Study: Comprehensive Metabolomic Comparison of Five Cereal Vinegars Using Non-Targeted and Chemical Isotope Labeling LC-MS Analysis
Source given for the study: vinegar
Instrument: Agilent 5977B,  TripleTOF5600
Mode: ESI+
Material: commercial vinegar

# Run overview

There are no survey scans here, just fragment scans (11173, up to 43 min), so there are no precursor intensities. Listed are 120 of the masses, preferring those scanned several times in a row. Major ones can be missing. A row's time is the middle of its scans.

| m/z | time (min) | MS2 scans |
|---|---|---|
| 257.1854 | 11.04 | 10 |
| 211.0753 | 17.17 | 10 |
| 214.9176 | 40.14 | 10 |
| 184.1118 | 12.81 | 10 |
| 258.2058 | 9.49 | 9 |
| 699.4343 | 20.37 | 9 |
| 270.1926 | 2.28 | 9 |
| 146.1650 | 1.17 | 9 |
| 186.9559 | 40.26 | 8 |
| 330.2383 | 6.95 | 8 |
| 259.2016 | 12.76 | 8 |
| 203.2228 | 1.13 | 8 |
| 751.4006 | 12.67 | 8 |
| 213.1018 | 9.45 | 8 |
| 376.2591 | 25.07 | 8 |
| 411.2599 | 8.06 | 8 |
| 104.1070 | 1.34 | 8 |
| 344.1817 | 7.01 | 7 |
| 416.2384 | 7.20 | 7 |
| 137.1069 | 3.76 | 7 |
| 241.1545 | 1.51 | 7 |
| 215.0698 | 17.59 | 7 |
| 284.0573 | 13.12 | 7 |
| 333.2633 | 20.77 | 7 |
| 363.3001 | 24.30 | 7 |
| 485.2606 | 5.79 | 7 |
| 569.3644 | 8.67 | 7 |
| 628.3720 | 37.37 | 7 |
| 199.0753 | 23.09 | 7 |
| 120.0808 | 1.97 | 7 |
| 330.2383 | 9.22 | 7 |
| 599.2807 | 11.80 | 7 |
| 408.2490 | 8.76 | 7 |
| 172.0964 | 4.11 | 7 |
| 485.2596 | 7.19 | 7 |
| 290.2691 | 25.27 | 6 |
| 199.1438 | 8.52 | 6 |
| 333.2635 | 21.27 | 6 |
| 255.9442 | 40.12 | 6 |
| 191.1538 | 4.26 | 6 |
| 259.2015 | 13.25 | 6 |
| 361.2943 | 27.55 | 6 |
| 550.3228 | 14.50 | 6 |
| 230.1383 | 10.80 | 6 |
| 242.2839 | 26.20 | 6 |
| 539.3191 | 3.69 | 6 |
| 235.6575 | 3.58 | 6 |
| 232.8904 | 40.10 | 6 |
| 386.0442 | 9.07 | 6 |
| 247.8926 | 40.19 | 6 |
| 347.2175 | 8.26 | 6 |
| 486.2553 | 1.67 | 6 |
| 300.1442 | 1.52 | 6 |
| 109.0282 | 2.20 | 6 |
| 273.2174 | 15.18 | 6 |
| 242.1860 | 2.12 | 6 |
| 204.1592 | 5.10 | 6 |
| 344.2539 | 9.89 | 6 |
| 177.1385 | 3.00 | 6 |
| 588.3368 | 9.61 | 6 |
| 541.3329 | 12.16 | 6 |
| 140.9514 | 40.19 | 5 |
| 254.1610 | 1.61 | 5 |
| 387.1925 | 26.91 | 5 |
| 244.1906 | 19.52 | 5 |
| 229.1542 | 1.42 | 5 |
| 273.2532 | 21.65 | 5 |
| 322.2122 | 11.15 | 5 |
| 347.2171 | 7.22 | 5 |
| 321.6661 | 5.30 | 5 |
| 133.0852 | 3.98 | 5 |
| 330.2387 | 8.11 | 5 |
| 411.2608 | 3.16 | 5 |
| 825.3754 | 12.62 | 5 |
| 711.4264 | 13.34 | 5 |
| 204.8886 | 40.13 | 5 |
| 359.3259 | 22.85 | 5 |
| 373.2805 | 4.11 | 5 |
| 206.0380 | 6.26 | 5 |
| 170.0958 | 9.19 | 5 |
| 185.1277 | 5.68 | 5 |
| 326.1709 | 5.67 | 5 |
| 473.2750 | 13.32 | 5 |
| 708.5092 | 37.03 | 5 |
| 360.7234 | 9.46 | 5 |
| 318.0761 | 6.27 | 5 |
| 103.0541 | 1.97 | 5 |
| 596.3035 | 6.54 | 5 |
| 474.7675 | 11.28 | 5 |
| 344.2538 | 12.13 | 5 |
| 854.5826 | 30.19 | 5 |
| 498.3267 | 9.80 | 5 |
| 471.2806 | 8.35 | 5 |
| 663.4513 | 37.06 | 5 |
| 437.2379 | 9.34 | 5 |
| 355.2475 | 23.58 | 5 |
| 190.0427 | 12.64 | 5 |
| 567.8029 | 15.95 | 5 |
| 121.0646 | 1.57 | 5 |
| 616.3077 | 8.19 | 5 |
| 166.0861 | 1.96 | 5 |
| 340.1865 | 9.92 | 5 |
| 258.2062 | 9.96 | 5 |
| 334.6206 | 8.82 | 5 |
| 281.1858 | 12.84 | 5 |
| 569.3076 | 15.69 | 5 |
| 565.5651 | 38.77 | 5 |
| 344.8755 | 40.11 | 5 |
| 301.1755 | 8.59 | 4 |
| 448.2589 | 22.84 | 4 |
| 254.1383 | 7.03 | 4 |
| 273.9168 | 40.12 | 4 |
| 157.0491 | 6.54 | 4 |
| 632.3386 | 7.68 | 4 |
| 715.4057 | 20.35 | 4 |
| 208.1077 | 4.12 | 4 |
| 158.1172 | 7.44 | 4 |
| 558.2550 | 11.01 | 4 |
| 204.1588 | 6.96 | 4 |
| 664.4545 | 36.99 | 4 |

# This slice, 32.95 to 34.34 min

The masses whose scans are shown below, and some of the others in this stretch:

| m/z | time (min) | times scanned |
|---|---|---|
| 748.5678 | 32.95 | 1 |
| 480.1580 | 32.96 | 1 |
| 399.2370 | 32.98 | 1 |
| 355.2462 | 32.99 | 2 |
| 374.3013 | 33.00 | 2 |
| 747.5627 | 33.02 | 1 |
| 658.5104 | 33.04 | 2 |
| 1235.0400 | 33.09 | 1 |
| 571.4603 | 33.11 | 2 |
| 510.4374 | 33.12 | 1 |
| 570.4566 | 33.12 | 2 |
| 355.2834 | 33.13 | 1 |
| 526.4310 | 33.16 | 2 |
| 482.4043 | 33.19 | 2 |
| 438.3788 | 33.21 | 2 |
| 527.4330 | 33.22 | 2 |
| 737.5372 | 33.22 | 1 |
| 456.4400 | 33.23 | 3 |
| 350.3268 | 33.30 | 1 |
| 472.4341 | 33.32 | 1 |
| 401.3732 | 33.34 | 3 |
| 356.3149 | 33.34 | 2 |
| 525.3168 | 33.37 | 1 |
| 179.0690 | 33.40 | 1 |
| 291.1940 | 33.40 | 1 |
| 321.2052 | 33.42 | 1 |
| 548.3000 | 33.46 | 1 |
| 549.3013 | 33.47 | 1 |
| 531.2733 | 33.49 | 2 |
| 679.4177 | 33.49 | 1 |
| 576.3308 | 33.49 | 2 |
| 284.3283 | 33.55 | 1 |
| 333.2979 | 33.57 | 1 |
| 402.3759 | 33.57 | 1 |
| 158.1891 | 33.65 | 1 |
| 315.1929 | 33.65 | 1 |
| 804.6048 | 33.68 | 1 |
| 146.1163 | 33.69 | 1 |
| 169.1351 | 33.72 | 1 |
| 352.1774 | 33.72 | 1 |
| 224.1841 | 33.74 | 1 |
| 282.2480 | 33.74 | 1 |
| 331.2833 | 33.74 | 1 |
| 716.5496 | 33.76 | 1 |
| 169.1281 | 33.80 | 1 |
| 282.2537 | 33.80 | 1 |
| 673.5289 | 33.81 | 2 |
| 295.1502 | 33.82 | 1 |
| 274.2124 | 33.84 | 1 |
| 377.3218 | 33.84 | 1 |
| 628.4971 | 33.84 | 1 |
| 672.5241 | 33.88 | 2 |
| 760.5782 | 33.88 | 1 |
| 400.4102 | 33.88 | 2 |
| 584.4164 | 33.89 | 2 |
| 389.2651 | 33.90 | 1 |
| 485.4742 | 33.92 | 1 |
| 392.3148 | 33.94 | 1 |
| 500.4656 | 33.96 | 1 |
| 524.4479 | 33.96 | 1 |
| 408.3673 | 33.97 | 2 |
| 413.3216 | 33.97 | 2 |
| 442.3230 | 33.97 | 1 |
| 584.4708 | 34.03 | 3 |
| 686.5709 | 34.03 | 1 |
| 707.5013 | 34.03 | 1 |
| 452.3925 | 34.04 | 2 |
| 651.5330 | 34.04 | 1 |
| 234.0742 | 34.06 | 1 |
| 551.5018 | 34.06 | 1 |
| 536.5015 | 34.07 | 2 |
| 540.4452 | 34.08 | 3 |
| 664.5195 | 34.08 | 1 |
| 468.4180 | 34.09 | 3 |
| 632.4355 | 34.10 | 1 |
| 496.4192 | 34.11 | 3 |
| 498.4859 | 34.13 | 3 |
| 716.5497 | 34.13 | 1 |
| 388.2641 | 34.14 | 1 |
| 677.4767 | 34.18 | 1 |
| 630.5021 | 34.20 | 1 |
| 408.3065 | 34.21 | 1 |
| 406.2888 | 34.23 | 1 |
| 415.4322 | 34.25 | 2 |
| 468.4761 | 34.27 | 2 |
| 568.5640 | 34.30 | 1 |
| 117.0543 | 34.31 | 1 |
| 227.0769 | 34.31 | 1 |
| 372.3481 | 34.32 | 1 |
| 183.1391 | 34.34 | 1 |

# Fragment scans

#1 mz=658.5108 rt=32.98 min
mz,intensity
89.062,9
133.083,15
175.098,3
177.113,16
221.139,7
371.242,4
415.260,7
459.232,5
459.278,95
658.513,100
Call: Best ion formula, uncertain: C33H72NO11+. (p = 0.71).
Annotated peaks:
- 177.113 C8H17O4+
- 221.139 C10H21O5+
- 459.278 C20H43O11+ (C13H29N lost)
- 658.513 precursor
Candidates for C33H68O11 [M+NH4]+, with the chance of each:
- CCCCCCCCCCCC(C)OCCOCCOCCOCCOCCOCCOCCOCCOCCOCCO, p=0.28
- C13-Alcohol-10-ethoxylate, CCCCCCCCCCCCCOCCOCCOCCOCCOCCOCCOCCOCCOCCOCCO, p=0.10
- other, p=0.62

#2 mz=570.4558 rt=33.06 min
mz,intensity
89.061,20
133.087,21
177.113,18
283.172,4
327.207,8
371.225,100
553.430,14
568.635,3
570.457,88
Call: Ion C29H64NO9+, likely [M+NH4]+ of C29H60O9; structure open. (p = 0.96). Class: Organooxygen compounds.
Annotated peaks:
- 89.061 C4H9O2+
- 133.087 C6H13O3+
- 177.113 C8H17O4+
- 371.225 C16H35O9+ (C13H29N lost)
- 553.430 C29H61O9+ (NH3 lost)
- 570.457 precursor
Candidates for C29H60O9 [M+NH4]+, with the chance of each:
- CCCCCCCCCCCC(C)OCCOCCOCCOCCOCCOCCOCCOCCO, p=0.23
- CCCCCCCCCCCCCOCCOCCOCCOCCOCCOCCOCCOCCO, p=0.06
- CCCCCCC(CCCCCC)OCCOCCOCCOCCOCCOCCOCCOCCO (in silico), p=0.03
- other, p=0.68

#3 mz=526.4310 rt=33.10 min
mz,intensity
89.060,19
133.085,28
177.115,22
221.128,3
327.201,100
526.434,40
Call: Ion formula C27H60NO8+; adduct and structure open. (p = 0.96). Class: Organooxygen compounds.
Annotated peaks:
- 327.201 C14H31O8+ (C13H29N lost)
- 526.434 precursor

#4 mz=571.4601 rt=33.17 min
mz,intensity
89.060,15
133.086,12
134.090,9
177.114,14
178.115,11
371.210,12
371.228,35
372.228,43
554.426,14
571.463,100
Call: Ion formula C29H64NO9+; adduct and structure open. What was isolated is the M+1 isotope of that ion.

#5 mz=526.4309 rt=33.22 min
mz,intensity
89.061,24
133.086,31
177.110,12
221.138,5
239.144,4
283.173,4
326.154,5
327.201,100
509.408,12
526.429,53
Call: Ion C27H60NO8+, likely [M+NH4]+ of C27H56O8; structure open. (p = 0.91). Class: Organooxygen compounds.
Annotated peaks:
- 327.201 C14H31O8+ (C13H29N lost)
- 509.408 C27H57O8+ (NH3 lost)
- 526.429 precursor

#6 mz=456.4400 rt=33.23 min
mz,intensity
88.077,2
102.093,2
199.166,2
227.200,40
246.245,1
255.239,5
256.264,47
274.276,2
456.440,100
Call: Best ion formula, uncertain: C28H58NO3+. (p = 0.83).
Annotated peaks:
- 227.200 C14H27O2+
- 256.264 C16H34NO+
- 274.276 C16H36NO2+ (C12H22O lost)
- 456.440 precursor

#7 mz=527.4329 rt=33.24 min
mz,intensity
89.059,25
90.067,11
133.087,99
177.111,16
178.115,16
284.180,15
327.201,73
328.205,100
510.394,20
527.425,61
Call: Ion C27H60NO8+, likely [M+NH4]+ of C27H56O8; structure open. (p = 0.82) Class: Organooxygen compounds. What was isolated is the M+1 isotope of that ion.

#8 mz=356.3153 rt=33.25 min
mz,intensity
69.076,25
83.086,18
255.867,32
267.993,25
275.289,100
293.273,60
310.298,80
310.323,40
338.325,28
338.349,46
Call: Best ion formula, uncertain: C21H42NO3+. Much of the strong signal is not assigned to this ion.

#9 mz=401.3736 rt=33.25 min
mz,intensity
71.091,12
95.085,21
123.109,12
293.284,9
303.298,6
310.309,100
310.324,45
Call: Best ion formula, uncertain: C23H49N2O3+. This scan alone may not settle the call. (p = 0.80).
Annotated peaks:
- 95.085 C7H11+
- 293.284 C20H37O+
- 310.309 C20H40NO+ (C3H9NO2 lost)

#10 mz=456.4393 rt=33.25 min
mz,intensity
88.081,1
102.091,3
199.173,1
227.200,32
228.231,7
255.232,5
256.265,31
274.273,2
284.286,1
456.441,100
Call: Best ion formula, uncertain: C28H58NO3+. (p = 0.83).
Annotated peaks:
- 102.091 C5H12NO+
- 227.200 C14H27O2+
- 228.231 C14H30NO+
- 255.232 C16H31O2+
- 256.265 C16H34NO+
- 274.273 C16H36NO2+ (C12H22O lost)
- 456.441 precursor

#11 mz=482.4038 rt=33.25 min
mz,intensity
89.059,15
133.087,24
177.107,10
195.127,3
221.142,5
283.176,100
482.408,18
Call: Ion C25H56NO7+, likely [M+NH4]+ of C25H52O7; structure open. (p = 0.87).
Annotated peaks:
- 283.176 C12H27O7+ (C13H29N lost)
- 482.408 precursor
Candidates for C25H52O7 [M+NH4]+, with the chance of each:
- CCCCCCCCCCCCCOCCOCCOCCOCCOCCOCCO, p=0.24
- CCCCCCCCCCCC(C)OCCOCCOCCOCCOCCOCCO (in silico), p=0.08
- other, p=0.68

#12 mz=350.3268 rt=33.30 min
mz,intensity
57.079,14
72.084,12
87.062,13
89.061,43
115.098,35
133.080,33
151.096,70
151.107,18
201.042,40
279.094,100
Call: Best ion formula, uncertain: C19H44NO4+. This spectrum alone may not be enough to confirm it. Much of the strong signal is not assigned to this ion.

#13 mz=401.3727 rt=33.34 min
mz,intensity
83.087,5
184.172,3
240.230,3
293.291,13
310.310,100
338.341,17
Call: Best ion formula, uncertain: C23H49N2O3+. (p = 0.83).
Annotated peaks:
- 83.087 C6H11+
- 310.310 C20H40NO+ (C3H9NO2 lost)
- 338.341 C22H44NO+ (CH5NO2 lost)

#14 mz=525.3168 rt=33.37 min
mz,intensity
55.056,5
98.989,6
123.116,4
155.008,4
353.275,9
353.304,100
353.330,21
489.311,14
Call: A weak lead: LPG 19:1, C25H49O9P, [M+H]+. (p = 0.51).
Annotated peaks:
- 353.304 C22H41O3+ (C3H9O6P lost)

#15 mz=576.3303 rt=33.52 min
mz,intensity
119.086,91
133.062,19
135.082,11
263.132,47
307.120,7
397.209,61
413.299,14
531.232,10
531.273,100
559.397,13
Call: Precursor loses C2H7N to 531.273. By mass alone: 119.086 C9H11+.

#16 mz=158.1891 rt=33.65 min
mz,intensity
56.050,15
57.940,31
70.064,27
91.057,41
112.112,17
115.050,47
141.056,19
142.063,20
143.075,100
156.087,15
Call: Not annotated.

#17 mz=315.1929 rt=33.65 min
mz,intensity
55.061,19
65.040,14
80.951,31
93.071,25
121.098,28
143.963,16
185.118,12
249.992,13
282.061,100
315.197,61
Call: By mass alone: 65.040 C5H5+.

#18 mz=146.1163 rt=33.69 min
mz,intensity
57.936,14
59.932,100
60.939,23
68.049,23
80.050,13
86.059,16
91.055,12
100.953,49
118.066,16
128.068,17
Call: No annotation.

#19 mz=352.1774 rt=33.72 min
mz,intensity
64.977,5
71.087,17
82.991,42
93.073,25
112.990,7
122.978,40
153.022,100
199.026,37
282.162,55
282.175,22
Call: Candidate ion formulas, none certain: C18H27ClN3O2+, score 0.11.

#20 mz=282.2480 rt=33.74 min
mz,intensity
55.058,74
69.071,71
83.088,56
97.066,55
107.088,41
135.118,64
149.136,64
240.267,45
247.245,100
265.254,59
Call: No annotation.

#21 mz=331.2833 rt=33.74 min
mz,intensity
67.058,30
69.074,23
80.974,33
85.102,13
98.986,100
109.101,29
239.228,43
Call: Best ion formula, uncertain: C19H39O4+.

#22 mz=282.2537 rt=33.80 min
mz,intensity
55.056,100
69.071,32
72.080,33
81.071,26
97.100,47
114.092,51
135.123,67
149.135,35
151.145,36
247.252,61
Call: By mass alone: 114.092 C6H12NO+, 81.071 C6H9+, 72.080 C4H10N+.

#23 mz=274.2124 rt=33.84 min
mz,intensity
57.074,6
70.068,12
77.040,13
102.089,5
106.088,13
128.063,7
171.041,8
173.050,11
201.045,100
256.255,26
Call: Best ion formula, uncertain: C13H28N3O3+. This spectrum alone may not be enough to confirm it.

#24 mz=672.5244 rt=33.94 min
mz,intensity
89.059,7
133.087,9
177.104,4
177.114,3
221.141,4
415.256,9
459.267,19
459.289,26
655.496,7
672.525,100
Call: Best ion formula, uncertain: C34H74NO11+.

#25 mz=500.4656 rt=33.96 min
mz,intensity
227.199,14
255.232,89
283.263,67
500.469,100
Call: Ion formula C30H62NO4+; adduct and structure open. (p = 0.99).
Annotated peaks:
- 255.232 C16H31O2+
- 283.263 C18H35O2+
- 500.469 precursor

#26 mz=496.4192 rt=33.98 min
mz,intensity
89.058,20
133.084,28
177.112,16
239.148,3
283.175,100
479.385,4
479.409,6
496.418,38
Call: Ion C26H58NO7+, likely [M+NH4]+ of C26H54O7; structure open. (p = 0.96). Class: Organooxygen compounds.
Annotated peaks:
- 283.175 C12H27O7+
- 496.418 precursor

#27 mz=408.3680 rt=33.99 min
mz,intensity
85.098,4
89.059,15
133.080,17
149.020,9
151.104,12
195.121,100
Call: Best ion formula, uncertain: C22H50NO5+. This spectrum alone may not be enough to confirm it.

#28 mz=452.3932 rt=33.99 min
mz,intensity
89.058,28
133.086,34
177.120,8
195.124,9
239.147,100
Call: Best ion formula, uncertain: C24H54NO6+. This spectrum alone may not be enough to confirm it.

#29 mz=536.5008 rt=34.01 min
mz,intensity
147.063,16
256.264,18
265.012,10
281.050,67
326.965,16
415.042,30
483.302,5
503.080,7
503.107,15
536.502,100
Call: Reads as siloxane background ion. (p = 0.95)

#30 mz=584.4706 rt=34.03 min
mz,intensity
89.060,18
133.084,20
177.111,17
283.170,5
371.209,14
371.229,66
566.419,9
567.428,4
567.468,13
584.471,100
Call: Best ion formula, uncertain: C30H66NO9+. This spectrum alone may not be enough to confirm it. (p = 0.65).
Annotated peaks:
- 89.060 C4H9O2+
- 371.229 C16H35O9+
- 584.471 precursor
Candidates for C30H62O9 [M+NH4]+, with the chance of each:
- CCCCCCCCCCCCCCOCCOCCOCCOCCOCCOCCOCCOCCO, p=0.37
- other, p=0.63

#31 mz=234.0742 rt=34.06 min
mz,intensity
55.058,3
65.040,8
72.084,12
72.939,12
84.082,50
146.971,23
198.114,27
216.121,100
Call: By mass alone: 84.082 C5H10N+, 65.040 C5H5+. Commonly read as 84.082 (lysine or pipecolate immonium), though other structures fit.

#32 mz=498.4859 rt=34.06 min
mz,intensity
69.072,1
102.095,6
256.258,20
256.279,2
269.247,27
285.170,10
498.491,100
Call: Best ion formula, uncertain: C31H64NO3+. This scan alone may not settle the call.

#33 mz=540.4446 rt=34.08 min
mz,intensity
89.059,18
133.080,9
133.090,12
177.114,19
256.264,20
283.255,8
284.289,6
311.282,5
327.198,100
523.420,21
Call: Best ion formula, uncertain: C28H62NO8+. This scan alone may not settle the call.

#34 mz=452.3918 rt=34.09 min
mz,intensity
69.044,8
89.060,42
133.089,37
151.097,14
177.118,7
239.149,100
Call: Ion formula C24H54NO6+; adduct and structure open. (p = 0.99). Class: Organooxygen compounds.
Annotated peaks:
- 151.097 C6H15O4+
- 239.149 C10H23O6+

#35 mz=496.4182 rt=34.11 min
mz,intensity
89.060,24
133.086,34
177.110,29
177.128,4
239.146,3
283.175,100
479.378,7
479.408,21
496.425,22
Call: Best ion formula, uncertain: C26H58NO7+. (p = 0.67).
Annotated peaks:
- 177.128 C12H17O+
- 283.175 C12H27O7+
- 496.425 precursor
Candidates for C26H54O7 [M+NH4]+, with the chance of each:
- 3,6,9,12,15,18-Hexaoxadotriacontan-1-ol, CCCCCCCCCCCCCCOCCOCCOCCOCCOCCOCCO, p=0.17
- CCCCCCCCCCCCC(C)OCCOCCOCCOCCOCCOCCO (in silico), p=0.07
- other, p=0.76

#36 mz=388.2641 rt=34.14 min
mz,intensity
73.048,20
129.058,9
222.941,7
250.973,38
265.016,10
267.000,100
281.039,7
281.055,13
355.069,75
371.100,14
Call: Reads as siloxane background ion. (p = 0.95)

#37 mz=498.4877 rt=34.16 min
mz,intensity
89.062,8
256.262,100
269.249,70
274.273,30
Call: Ion C31H64NO3+, likely [M+H]+ of C31H63NO3; structure open. (p = 0.72).
Annotated peaks:
- 256.262 C16H34NO+
- 269.249 C17H33O2+
- 274.273 C16H36NO2+
Candidates for C31H63NO3 [M+H]+, with the chance of each:
- 2-[dodecyl(2-hydroxyethyl)amino]ethyl pentadecanoate, CCCCCCCCCCCCCCC(=O)OCCN(CCO)CCCCCCCCCCCC, p=0.35
- other, p=0.65

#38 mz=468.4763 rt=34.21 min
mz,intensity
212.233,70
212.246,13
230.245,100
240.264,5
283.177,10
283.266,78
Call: Best ion formula, uncertain: C30H62NO2+. This scan alone may not settle the call.

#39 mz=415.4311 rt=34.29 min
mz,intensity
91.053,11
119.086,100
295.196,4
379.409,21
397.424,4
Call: Candidate ion formulas, none certain: C30H55+, score 0.66. If C30H55+: fragments: 119.086 C9H11+, 91.053 C7H7+.

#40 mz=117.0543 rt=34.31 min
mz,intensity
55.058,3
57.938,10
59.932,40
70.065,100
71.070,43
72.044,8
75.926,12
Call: By mass alone: 72.044 C3H6NO+.

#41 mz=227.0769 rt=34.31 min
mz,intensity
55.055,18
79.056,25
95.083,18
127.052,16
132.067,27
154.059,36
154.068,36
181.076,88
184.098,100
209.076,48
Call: Unassigned.

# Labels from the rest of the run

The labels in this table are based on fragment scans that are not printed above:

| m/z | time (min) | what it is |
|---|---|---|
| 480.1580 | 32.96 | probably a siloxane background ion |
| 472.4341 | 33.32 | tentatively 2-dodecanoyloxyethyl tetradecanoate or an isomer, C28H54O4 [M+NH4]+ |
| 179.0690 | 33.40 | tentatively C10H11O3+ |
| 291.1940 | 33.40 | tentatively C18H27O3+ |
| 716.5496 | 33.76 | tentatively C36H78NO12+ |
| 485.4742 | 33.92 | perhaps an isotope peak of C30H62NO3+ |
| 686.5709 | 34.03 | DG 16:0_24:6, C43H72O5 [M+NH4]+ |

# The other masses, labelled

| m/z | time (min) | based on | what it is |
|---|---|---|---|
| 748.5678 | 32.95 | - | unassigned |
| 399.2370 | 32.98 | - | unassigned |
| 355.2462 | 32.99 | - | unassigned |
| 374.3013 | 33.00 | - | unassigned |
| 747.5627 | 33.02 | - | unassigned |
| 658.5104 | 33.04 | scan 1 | tentatively C33H72NO11+ |
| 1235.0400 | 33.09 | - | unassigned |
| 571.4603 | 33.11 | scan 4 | perhaps an isotope peak of C29H64NO9+ |
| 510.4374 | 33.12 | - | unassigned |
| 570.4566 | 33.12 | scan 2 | probably C29H60O9 [M+NH4]+ |
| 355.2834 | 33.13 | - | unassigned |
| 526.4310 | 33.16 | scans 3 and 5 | probably C27H56O8 [M+NH4]+ |
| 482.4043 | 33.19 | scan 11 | probably C25H52O7 [M+NH4]+ |
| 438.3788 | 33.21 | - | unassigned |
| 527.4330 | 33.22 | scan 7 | perhaps an isotope peak of C27H60NO8+ |
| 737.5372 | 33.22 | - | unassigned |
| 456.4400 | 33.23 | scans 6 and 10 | tentatively C28H58NO3+ |
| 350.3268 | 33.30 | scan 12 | tentatively C19H44NO4+ (the spectrum may be mixed) |
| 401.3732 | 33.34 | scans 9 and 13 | tentatively C23H49N2O3+ |
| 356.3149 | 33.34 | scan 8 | tentatively C21H42NO3+ (the spectrum may be mixed) |
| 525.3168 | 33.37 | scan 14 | tentatively LPG 19:1, C25H49O9P [M+H]+ |
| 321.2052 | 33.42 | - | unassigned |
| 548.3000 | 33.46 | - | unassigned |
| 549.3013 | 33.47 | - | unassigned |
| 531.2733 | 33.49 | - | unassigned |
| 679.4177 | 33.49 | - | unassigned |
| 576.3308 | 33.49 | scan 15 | unassigned |
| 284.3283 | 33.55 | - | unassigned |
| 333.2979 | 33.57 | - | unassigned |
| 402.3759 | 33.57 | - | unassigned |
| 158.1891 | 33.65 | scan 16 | unassigned |
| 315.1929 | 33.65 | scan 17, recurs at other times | unassigned (perhaps background, or a peak's tail) |
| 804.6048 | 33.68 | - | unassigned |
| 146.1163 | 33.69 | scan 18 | unassigned |
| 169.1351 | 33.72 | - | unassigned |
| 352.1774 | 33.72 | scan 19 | unassigned |
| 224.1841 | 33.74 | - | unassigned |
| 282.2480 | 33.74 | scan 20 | unassigned |
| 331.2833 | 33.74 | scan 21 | tentatively C19H39O4+ |
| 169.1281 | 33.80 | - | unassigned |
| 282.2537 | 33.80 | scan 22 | unassigned |
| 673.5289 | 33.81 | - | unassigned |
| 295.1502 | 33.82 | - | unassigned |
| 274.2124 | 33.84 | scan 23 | tentatively C13H28N3O3+ |
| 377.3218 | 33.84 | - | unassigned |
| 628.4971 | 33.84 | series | likely an ethoxylated polymer, one of a series 44.026 Da apart in neutral mass |
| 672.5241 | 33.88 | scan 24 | tentatively C34H74NO11+, in a PEG-type series, so probably a contaminant |
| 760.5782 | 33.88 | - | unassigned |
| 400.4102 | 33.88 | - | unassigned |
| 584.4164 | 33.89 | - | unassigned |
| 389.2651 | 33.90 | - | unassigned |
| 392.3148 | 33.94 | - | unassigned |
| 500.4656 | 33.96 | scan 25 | C30H62NO4+ |
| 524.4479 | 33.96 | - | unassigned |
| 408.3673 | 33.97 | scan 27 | tentatively C22H50NO5+, in a PEG-type series, so probably a contaminant |
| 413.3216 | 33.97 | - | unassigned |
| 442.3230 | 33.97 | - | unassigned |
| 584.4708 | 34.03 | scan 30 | tentatively C30H66NO9+, in a PEG-type series, so probably a contaminant |
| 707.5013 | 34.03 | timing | probably [M+K]+ of the molecule that gives 686.5709 (DG 16:0_24:6) |
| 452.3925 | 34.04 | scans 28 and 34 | tentatively C24H54NO6+, in a PEG-type series, so probably a contaminant |
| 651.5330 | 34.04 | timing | probably [M+H-H2O]+ of the molecule that gives 686.5709 (DG 16:0_24:6) |
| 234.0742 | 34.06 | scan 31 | unassigned |
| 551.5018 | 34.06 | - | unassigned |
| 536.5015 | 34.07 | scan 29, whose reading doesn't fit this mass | unassigned |
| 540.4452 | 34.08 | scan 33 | tentatively C28H62NO8+, in a PEG-type series, so probably a contaminant |
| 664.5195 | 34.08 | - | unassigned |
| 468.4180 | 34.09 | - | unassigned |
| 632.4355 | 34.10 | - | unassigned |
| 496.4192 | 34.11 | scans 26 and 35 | probably C26H54O7 [M+NH4]+, in a PEG-type series, so probably a contaminant |
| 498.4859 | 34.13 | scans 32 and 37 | probably C31H63NO3 [M+H]+ |
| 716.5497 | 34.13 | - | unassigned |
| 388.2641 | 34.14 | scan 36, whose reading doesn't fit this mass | unassigned |
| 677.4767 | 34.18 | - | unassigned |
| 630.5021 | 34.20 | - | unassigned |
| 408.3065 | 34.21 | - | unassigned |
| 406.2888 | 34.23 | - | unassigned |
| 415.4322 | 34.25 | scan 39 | unassigned |
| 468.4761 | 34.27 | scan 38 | tentatively C30H62NO2+ |
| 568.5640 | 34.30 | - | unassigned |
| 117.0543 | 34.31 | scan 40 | unassigned |
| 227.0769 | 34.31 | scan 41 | unassigned |
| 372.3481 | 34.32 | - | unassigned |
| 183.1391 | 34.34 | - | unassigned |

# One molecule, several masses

- At 34.03 min, 3 masses probably come from one molecule, DG 16:0_24:6 (C43H72O5): 686.5709 [M+NH4]+, 707.5013 [M+K]+ and 651.5330 [M+H-H2O]+.